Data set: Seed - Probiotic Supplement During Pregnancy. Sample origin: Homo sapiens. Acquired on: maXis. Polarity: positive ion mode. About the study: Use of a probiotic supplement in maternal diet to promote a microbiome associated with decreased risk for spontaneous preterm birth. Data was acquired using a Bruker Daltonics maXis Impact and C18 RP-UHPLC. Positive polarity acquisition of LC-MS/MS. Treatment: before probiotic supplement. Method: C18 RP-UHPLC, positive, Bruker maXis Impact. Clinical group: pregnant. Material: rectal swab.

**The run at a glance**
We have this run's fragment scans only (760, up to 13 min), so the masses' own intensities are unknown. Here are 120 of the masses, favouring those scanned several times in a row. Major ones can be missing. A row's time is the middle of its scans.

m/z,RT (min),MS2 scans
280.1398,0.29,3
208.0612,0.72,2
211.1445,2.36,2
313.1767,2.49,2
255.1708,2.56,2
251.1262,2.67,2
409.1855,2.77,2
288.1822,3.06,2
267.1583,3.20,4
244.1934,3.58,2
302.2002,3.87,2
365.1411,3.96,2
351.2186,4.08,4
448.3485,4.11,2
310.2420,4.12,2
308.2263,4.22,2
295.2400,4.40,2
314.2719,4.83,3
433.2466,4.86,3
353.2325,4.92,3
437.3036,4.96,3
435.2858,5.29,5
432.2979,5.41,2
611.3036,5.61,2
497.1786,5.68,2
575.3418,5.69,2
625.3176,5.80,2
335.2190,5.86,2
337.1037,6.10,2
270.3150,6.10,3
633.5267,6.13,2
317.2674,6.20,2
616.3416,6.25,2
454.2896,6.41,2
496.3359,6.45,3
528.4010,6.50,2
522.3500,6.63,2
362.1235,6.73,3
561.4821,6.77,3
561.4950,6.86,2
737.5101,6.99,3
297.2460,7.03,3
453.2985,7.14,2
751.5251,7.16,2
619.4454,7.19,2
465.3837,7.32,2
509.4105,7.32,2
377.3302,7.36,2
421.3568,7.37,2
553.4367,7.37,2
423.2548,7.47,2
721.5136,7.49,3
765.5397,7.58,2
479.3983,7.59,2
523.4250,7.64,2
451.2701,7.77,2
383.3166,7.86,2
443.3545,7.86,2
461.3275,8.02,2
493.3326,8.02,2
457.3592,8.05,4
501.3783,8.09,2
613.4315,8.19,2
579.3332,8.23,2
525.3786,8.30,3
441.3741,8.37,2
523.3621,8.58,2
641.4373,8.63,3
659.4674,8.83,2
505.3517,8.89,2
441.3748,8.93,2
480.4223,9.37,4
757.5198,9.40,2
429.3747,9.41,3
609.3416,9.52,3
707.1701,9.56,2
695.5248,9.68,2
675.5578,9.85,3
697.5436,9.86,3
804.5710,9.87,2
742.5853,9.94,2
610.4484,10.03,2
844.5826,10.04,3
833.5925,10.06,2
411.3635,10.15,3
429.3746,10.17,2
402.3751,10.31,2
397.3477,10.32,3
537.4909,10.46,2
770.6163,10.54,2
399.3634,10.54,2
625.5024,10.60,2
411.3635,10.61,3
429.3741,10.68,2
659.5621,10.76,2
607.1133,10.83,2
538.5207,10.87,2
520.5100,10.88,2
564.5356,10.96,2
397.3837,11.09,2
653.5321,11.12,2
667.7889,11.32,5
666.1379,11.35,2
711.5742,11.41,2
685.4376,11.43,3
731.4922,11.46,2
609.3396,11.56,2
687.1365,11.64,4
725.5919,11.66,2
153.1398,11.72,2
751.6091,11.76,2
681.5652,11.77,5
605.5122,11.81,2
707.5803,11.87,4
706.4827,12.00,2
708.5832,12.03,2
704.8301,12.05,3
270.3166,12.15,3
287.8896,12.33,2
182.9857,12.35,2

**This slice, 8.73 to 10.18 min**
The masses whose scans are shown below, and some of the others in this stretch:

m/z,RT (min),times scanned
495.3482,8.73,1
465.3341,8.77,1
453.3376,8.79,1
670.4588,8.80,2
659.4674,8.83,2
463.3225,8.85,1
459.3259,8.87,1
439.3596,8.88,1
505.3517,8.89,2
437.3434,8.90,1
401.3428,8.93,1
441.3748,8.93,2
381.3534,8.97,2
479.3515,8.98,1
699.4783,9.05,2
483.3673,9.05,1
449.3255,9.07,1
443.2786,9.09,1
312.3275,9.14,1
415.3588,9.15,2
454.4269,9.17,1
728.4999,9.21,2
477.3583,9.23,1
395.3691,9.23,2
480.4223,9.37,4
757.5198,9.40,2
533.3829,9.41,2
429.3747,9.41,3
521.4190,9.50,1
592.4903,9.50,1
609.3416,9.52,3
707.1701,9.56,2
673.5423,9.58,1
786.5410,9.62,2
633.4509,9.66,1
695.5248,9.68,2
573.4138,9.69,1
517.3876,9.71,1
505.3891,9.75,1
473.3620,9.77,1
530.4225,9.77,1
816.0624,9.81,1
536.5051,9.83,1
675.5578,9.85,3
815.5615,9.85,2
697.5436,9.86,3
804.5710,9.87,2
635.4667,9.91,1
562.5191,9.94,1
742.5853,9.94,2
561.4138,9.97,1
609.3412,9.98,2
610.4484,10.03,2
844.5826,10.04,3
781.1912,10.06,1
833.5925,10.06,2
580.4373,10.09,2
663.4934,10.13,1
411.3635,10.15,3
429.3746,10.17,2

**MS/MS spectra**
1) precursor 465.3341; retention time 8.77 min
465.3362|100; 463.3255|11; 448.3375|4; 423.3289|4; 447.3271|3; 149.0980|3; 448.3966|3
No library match. Tentative formulas, best first: C31H45O3+ 0.63. Top candidate: [M+H]+ of C31H44O3. Under C31H45O3+: assigned product ions: 447.3271 C31H43O2+, 423.3289 C29H43O2+, 149.0980 C10H13O+.

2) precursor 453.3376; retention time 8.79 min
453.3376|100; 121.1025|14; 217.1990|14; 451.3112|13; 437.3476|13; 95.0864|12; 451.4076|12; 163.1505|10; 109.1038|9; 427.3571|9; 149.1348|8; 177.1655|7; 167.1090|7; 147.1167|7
Ion formula probably C30H45O3+.

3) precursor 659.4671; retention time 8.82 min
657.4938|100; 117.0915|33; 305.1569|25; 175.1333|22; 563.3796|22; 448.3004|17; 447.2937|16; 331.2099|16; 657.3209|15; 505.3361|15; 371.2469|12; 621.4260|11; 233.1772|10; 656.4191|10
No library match. No confident formula.

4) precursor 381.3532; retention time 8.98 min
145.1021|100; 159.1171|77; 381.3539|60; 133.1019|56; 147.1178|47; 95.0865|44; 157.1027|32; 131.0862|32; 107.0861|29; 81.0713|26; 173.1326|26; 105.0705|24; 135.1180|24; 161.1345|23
Ion formula C28H45+; adduct and structure open.
Fragment ions:
- 81.0713 C6H9+
- 95.0865 C7H11+
- 105.0705 C8H9+
- 107.0861 C8H11+
- 131.0862 C10H11+
- 133.1019 C10H13+
- 135.1180 C10H15+
- 145.1021 C11H13+
- 147.1178 C11H15+
- 157.1027 C12H13+
- 159.1171 C12H15+
- 173.1326 C13H17+
- 381.3539 precursor

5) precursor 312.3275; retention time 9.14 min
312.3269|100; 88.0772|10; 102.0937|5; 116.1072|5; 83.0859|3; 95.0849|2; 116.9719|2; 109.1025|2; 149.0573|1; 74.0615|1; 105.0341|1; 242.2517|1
Ion C20H42NO+, likely [M+H]+ of C20H41NO; structure open.
Structure candidates for C20H41NO [M+H]+, most likely first:
- 0.50 Icosanamide, CCCCCCCCCCCCCCCCCCCC(N)=O
- 0.04 3,7,11,15-tetramethylhexadecanamide, CC(C)CCCC(C)CCCC(C)CCCC(C)CC(N)=O
- 0.46 other
Fragment ions:
- 74.0615 C3H8NO+
- 83.0859 C6H11+
- 88.0772 C4H10NO+
- 95.0849 C7H11+
- 109.1025 C8H13+
- 116.1072 C6H14NO+ (loss of C14H28)
- 312.3269 precursor

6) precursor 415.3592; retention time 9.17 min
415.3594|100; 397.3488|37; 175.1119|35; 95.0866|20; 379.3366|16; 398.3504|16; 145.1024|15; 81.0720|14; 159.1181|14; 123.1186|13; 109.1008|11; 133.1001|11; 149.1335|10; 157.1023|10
Ion C28H47O2+, likely [M+H]+ of C28H46O2; structure open. This scan alone may not settle the call.
Structure candidates for C28H46O2 [M+H]+, most likely first:
- 0.07 CC(C)CCCC(C)C1CCC2C3C(=O)C4CC45CC(O)CCC5(C)C3CCC12C
- 0.05 CCC(C)CCCC(C)C1CCC2C3C(O)C=C4CC(=O)CCC4(C)C3CCC12C
- 0.04 CCC(CCCC1CCC2C3C(=O)C=C4CC(O)CCC4(C)C3CCC12C)C(C)C
- 0.03 COC1CCC2(C)C(=CC(=O)C3C2CCC2(C)C(C(C)CCCC(C)C)CCC32)C1
- 0.03 CC(C)CCCCC(C)C1CCC2C3C(=O)C=C4CC(O)CCC4(C)C3CCC12C (in silico)
- 0.78 other
Fragment ions:
- 95.0866 C7H11+
- 109.1008 C8H13+
- 123.1186 C9H15+
- 133.1001 C10H13+
- 145.1024 C11H13+
- 149.1335 C11H17+
- 157.1023 C12H13+
- 159.1181 C12H15+
- 175.1119 C12H15O+
- 379.3366 C28H43+ (loss of 2 H2O)
- 397.3488 C28H45O+ (loss of H2O)
- 415.3594 precursor

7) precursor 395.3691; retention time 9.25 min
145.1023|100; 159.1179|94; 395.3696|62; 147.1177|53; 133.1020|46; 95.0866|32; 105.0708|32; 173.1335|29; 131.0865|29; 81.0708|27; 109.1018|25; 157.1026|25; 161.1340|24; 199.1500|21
Ion C29H47+, likely [M+H-2H2O]+ of C29H50O2; structure open.
Fragment ions:
- 81.0708 C6H9+
- 95.0866 C7H11+
- 105.0708 C8H9+
- 109.1018 C8H13+
- 131.0865 C10H11+
- 133.1020 C10H13+
- 145.1023 C11H13+
- 147.1177 C11H15+
- 157.1026 C12H13+
- 159.1179 C12H15+
- 161.1340 C12H17+
- 173.1335 C13H17+
- 199.1500 C15H19+ (loss of C14H28)
- 395.3696 precursor

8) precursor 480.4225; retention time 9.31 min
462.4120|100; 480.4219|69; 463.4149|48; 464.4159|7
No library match. Tentative formulas, best first: C33H54NO+ 0.82. Top candidate: [M+H]+ of C33H53NO. Precursor loses H2O to 462.4120.

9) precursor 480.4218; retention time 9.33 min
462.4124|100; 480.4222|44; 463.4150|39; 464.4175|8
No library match. Tentative formulas, best first: C33H54NO+ 0.71. Top candidate: [M+H]+ of C33H53NO. Precursor loses H2O to 462.4124.

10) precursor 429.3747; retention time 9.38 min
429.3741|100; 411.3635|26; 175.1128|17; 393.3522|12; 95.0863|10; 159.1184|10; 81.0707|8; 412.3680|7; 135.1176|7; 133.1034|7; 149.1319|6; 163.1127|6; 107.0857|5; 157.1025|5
Tentatively CCC(CCC(C)C1CCC2C3C(=O)C=C4CC(O)CCC4(C)C3CCC12C)C(C)C or a related isomer (C29H48O2, [M+H]+).
Structure candidates for C29H48O2 [M+H]+, most likely first:
- 0.24 CCC(CCC(C)C1CCC2C3C(=O)C=C4CC(O)CCC4(C)C3CCC12C)C(C)C
- 0.10 6alpha-hydroxystigmast-4-en-3-one, CCC(CCC(C)C1CCC2C3CC(O)C4=CC(=O)CCC4(C)C3CCC12C)C(C)C
- 0.05 CCC(CCC(C)C1CCC2C3C(C=O)=C4CC(O)CCC4(C)C3CCC12C)C(C)C
- 0.61 other
Fragment ions:
- 81.0707 C6H9+
- 95.0863 C7H11+
- 107.0857 C8H11+
- 135.1176 C10H15+
- 149.1319 C11H17+
- 157.1025 C12H13+
- 159.1184 C12H15+
- 163.1127 C11H15O+
- 175.1128 C12H15O+
- 393.3522 C29H45+ (loss of 2 H2O)
- 411.3635 C29H47O+ (loss of H2O)
- 429.3741 precursor

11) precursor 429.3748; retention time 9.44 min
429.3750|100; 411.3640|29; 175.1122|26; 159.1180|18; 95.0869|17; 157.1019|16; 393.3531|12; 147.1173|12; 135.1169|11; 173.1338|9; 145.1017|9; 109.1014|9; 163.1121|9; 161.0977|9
Tentatively CCC(CCC(C)C1CCC2C3C(=O)C=C4CC(O)CCC4(C)C3CCC12C)C(C)C or a related isomer (C29H48O2, [M+H]+).
Structure candidates for C29H48O2 [M+H]+, most likely first:
- 0.24 CCC(CCC(C)C1CCC2C3C(=O)C=C4CC(O)CCC4(C)C3CCC12C)C(C)C
- 0.10 6alpha-hydroxystigmast-4-en-3-one, CCC(CCC(C)C1CCC2C3CC(O)C4=CC(=O)CCC4(C)C3CCC12C)C(C)C
- 0.05 CCC(CCC(C)C1CCC2C3C(C=O)=C4CC(O)CCC4(C)C3CCC12C)C(C)C
- 0.61 other
Fragment ions:
- 95.0869 C7H11+
- 109.1014 C8H13+
- 135.1169 C10H15+
- 145.1017 C11H13+
- 147.1173 C11H15+
- 157.1019 C12H13+
- 159.1180 C12H15+
- 161.0977 C11H13O+
- 163.1121 C11H15O+
- 173.1338 C13H17+
- 175.1122 C12H15O+
- 393.3531 C29H45+ (loss of 2 H2O)
- 411.3640 C29H47O+ (loss of H2O)
- 429.3750 precursor

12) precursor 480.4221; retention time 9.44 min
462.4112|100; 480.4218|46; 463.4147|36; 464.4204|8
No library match. Tentative formulas, best first: C33H54NO+ 0.64. Top candidate: [M+H]+ of C33H53NO. Precursor loses H2O to 462.4112.

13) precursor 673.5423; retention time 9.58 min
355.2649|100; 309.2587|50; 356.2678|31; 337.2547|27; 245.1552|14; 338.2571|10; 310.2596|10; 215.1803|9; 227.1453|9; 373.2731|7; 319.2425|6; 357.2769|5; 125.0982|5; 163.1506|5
Ion C42H73O6+, likely [M+H]+ of C42H72O6; structure open.
Structure candidates for C42H72O6 [M+H]+, most likely first:
- 0.09 CCCCCCC(O)CCCCCCCCCCC(=O)OC1CCC2(C)C(CCC3C2CC(=O)C2(C)C(C(C)CCC(=O)O)CCC32)C1 (in silico)
- 0.07 CCCCCCCCC=CCCCCCCCC(=O)OC1CCC2(C)C(C1)CC(O)C1C2CC(O)C2(C)C(C(C)CCC(=O)O)CCC12
- 0.84 other
Fragment ions:
- 215.1803 C16H23+
- 227.1453 C16H19O+
- 245.1552 C16H21O2+
- 309.2587 C23H33+
- 319.2425 C24H31+
- 337.2547 C24H33O+
- 355.2649 C24H35O2+
- 357.2769 C24H37O2+
- 373.2731 C24H37O3+

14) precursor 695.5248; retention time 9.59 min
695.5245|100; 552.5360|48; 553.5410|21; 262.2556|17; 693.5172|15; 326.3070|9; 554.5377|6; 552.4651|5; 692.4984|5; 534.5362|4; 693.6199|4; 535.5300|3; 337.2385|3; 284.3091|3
Ion formula C42H72NaO6+; adduct and structure open. This ion alone may not settle the call.

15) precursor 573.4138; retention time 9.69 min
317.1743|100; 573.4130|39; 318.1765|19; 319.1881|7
Ion C33H58NaO6+, likely [M+Na]+ of C33H58O6; structure open.
Fragment ions:
- 317.1743 C17H26NaO4+
- 319.1881 C17H28NaO4+
- 573.4130 precursor

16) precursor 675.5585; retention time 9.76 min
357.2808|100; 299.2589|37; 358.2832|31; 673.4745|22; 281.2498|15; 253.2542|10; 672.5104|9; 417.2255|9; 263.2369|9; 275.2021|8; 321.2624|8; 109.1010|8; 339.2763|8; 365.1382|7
Ion C42H75O6+, likely [M+H]+ of C42H74O6; structure open. This scan alone may not settle the call.
Structure candidates for C42H74O6 [M+H]+, most likely first:
- 0.07 CCCCCCC(O)CCCCCCCCCCC(=O)OC1CCC2(C)C(CCC3C2CC(O)C2(C)C(C(C)CCC(=O)O)CCC32)C1 (in silico)
- 0.05 CCCCCCC(O)CCCCCCCCCCC(=O)OC1CCC2(C)C(C1)CC(O)C1C2CCC2(C)C(C(C)CCC(=O)O)CCC12 (in silico)
- 0.88 other
Fragment ions:
- 109.1010 C8H13+
- 253.2542 C17H33O+
- 263.2369 C18H31O+
- 275.2021 C18H27O2+
- 281.2498 C18H33O2+
- 299.2589 C18H35O3+
- 321.2624 C17H37O5+
- 357.2808 C24H37O2+

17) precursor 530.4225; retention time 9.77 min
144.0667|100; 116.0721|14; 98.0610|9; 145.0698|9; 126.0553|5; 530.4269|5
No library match. Tentative formulas, best first: C33H56NO4+ 0.88. Top candidate: [M+H]+ of C33H55NO4. Under C33H56NO4+: assigned ions: 144.0667 C6H10NO3+, 126.0553 C6H8NO2+, 116.0721 C5H10NO2+, 98.0610 C5H8NO+.

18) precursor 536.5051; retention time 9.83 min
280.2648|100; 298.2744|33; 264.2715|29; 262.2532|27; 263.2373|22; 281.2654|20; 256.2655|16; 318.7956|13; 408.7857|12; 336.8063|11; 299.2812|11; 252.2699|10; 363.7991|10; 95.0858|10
Ion C34H66NO3+, likely [M+H]+ of C34H65NO3; structure open.
Fragment ions:
- 95.0858 C7H11+
- 252.2699 C17H34N+
- 256.2655 C16H34NO+
- 262.2532 C18H32N+
- 263.2373 C18H31O+
- 264.2715 C18H34N+
- 280.2648 C18H34NO+
- 298.2744 C18H36NO2+

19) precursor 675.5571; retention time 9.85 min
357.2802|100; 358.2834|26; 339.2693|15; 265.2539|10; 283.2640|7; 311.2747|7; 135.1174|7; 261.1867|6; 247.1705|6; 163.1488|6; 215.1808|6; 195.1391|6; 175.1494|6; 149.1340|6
Ion formula C42H75O6+; adduct and structure open.
Fragment ions:
- 135.1174 C10H15+
- 149.1340 C11H17+
- 163.1488 C12H19+
- 175.1494 C13H19+
- 195.1391 C12H19O2+
- 215.1808 C16H23+
- 247.1705 C16H23O2+
- 261.1867 C17H25O2+
- 265.2539 C18H33O+
- 283.2640 C18H35O2+
- 311.2747 C23H35+
- 339.2693 C24H35O+
- 357.2802 C24H37O2+

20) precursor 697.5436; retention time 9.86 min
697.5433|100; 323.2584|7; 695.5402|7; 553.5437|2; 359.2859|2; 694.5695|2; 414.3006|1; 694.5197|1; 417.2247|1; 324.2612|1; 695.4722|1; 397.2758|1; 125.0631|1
Appears at about the same time as scan 16, and the two masses fit one molecule, C42H74O6, as [M+H]+ there and [M+Na]+ here. That would make the ion C42H74NaO6+.

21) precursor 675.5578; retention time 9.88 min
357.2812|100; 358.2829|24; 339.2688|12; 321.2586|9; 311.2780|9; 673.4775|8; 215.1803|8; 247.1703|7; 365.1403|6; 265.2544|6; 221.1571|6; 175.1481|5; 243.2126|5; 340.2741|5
Ion C42H75O6+, likely [M+H]+ of C42H74O6; structure open.
Structure candidates for C42H74O6 [M+H]+, most likely first:
- 0.08 CCCCCCC(O)CCCCCCCCCCC(=O)OC1CCC2(C)C(CCC3C2CC(O)C2(C)C(C(C)CCC(=O)O)CCC32)C1 (in silico)
- 0.06 CCCCCCC(O)CCCCCCCCCCC(=O)OC1CCC2(C)C(C1)CC(O)C1C2CCC2(C)C(C(C)CCC(=O)O)CCC12 (in silico)
- 0.86 other
Fragment ions:
- 175.1481 C13H19+
- 215.1803 C16H23+
- 243.2126 C18H27+
- 247.1703 C16H23O2+
- 265.2544 C18H33O+
- 321.2586 C24H33+
- 339.2688 C24H35O+
- 357.2812 C24H37O2+

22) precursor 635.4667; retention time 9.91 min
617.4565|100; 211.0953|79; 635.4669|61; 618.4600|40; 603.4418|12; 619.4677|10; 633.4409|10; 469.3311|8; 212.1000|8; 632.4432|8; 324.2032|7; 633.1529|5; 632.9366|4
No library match. Tentative formulas, best first: C36H63N2O7+ 0.28. Precursor loses H2O to 617.4565, CH4O to 603.4418.

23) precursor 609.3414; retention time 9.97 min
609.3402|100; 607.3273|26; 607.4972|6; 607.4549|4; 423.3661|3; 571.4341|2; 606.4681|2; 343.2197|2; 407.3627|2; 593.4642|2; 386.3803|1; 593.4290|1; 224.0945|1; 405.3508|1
Ion formula probably C34H50NaO8+. This scan alone may not settle the call.

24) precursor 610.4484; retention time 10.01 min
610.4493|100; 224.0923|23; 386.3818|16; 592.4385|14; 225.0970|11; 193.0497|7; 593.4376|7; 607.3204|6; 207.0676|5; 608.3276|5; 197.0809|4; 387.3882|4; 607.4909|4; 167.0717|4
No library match. Tentative formulas, best first: C38H60NO5+ 0.86. Under C38H60NO5+: assigned product ions: 592.4385 C38H58NO4+, 386.3818 C27H48N+, 224.0923 C11H14NO4+, 207.0676 C11H11O4+, 197.0809 C10H13O4+, 193.0497 C10H9O4+, 167.0717 C9H11O3+. Precursor loses H2O to 592.4385.

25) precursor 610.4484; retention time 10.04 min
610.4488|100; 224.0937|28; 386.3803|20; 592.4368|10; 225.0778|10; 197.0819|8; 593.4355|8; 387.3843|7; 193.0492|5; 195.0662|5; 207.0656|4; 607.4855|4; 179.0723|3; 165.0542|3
The ion is best explained as C38H60NO5+.
Fragment ions:
- 165.0542 C9H9O3+
- 179.0723 C10H11O3+
- 193.0492 C10H9O4+
- 195.0662 C10H11O4+
- 197.0819 C10H13O4+
- 207.0656 C11H11O4+
- 224.0937 C11H14NO4+
- 225.0778 C11H13O5+
- 386.3803 C27H48N+
- 592.4368 C38H58NO4+ (loss of H2O)
- 610.4488 precursor

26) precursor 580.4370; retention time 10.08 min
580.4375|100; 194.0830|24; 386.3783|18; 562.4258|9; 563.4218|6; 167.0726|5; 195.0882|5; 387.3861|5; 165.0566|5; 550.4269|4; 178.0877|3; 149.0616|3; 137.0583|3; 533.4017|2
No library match. Tentative formulas, best first: C37H58NO4+ 0.81. Under C37H58NO4+: peaks explained: 562.4258 C37H56NO3+, 550.4269 C36H56NO3+, 533.4017 C36H53O3+, 387.3861 C24H51O3+, 386.3783 C27H48N+, 194.0830 C10H12NO3+, 178.0877 C10H12NO2+, 165.0566 C9H9O3+, 149.0616 C9H9O2+. Precursor loses H2O to 562.4258, CH2O to 550.4269.

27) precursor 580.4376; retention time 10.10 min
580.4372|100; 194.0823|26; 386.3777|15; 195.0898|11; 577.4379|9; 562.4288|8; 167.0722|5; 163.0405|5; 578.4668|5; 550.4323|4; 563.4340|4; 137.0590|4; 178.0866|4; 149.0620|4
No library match. Tentative formulas, best first: C37H58NO4+ 0.62; C30H63NO7P+ 0.38. Under C37H58NO4+: assigned product ions: 562.4288 C37H56NO3+, 550.4323 C36H56NO3+, 386.3777 C27H48N+, 194.0823 C10H12NO3+, 178.0866 C10H12NO2+, 167.0722 C9H11O3+, 163.0405 C9H7O3+, 137.0590 C8H9O2+. Precursor loses H2O to 562.4288.

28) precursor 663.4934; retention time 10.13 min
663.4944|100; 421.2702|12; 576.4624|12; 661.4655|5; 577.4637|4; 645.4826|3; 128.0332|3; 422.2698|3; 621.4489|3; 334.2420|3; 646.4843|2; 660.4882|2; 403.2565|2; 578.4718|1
Tentatively Topostin D (D640), CCCCCCCCCCCCCC(CC(=O)NCC(=O)NC(CO)C(=O)O)OC(=O)CCCCCCCCCCCC(C)C or a related isomer (C36H68N2O7, [M+Na]+).
Fragment ions:
- 403.2565 C21H36N2NaO4+
- 421.2702 C21H38N2NaO5+
- 578.4718 C33H65NNaO5+ (loss of C3H3NO2)
- 621.4489 C33H62N2NaO7+ (loss of C3H6)
- 645.4826 C36H66N2NaO6+ (loss of H2O)
- 663.4944 precursor

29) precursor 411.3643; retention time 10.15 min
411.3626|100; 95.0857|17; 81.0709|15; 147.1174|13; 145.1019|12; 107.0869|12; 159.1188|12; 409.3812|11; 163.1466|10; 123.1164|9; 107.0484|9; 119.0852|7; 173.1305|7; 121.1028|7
Ion formula probably C29H47O+.
Structure candidates for C29H46O [M+H]+, most likely first:
- 0.05 22-Dehydroclerosterol, C=C(C)C(C=CC(C)C1CCC2C3CC=C4CC(O)CCC4(C)C3CCC12C)CC
- 0.04 Stigmasta-7,22E,25-trien-3beta-ol, C=C(C)C(C=CC(C)C1CCC2C3=CCC4CC(O)CCC4(C)C3CCC21C)CC
- 0.03 C=C(C(C)C)C1CC1C(C)C1CCC2C3CC=C4CC(O)CCC4(C)C3CCC12C
- 0.88 other
Fragment ions:
- 81.0709 C6H9+
- 95.0857 C7H11+
- 107.0484 C7H7O+
- 107.0869 C8H11+
- 119.0852 C9H11+
- 121.1028 C9H13+
- 123.1164 C9H15+
- 145.1019 C11H13+
- 147.1174 C11H15+
- 159.1188 C12H15+
- 411.3626 precursor

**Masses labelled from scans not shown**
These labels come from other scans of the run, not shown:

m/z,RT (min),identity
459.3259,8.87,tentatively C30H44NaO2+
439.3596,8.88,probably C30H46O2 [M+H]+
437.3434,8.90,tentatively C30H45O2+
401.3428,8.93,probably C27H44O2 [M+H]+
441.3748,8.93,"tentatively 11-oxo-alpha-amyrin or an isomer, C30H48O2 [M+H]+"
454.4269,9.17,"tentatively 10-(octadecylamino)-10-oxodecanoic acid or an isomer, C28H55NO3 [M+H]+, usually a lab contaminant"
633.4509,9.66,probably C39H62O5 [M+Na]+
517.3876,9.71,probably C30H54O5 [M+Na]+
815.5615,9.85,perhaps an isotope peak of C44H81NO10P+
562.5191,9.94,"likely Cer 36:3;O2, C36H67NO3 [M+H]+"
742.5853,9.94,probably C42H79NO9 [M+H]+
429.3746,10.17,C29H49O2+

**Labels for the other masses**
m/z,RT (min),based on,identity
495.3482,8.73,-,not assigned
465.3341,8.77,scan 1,not assigned
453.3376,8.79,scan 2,tentatively C30H45O3+
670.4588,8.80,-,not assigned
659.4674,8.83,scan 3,not assigned
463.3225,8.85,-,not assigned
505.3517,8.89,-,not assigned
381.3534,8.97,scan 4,C28H45+
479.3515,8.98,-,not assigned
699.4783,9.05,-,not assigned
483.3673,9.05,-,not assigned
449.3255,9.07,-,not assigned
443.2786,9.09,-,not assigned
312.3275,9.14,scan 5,probably C20H41NO [M+H]+
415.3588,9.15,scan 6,probably C28H46O2 [M+H]+
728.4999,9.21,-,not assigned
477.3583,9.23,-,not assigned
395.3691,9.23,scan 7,probably C29H50O2 [M+H-2H2O]+
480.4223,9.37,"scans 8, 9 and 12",not assigned
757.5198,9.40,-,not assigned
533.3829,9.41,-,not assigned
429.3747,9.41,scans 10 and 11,"tentatively CCC(CCC(C)C1CCC2C3C(=O)C=C4CC(O)CCC4(C)C3CCC12C)C(C)C or an isomer, C29H48O2 [M+H]+"
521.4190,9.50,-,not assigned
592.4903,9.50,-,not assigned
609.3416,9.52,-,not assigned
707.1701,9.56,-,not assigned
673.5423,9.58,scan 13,probably C42H72O6 [M+H]+
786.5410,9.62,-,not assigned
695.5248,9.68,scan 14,probably C42H72NaO6+
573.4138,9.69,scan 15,probably C33H58O6 [M+Na]+
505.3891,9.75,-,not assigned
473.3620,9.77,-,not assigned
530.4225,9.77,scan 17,not assigned
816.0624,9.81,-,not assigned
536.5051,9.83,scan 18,probably C34H65NO3 [M+H]+
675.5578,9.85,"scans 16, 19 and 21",probably C42H74O6 [M+H]+
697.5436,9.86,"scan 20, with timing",probably [M+Na]+ of the molecule that gives 675.5578 (C42H74O6)
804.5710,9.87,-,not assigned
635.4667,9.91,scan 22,not assigned
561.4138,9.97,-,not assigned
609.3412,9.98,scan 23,tentatively C34H50NaO8+
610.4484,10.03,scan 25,C38H60NO5+
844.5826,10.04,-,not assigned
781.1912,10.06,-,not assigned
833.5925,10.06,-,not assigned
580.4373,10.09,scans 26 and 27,not assigned
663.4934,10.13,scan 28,"tentatively Topostin D (D640) or an isomer, C36H68N2O7 [M+Na]+"
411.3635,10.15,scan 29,tentatively C29H47O+

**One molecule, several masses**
- At 9.85 min, 2 masses probably come from one molecule, C42H74O6: 675.5578 [M+H]+ and 697.5436 [M+Na]+.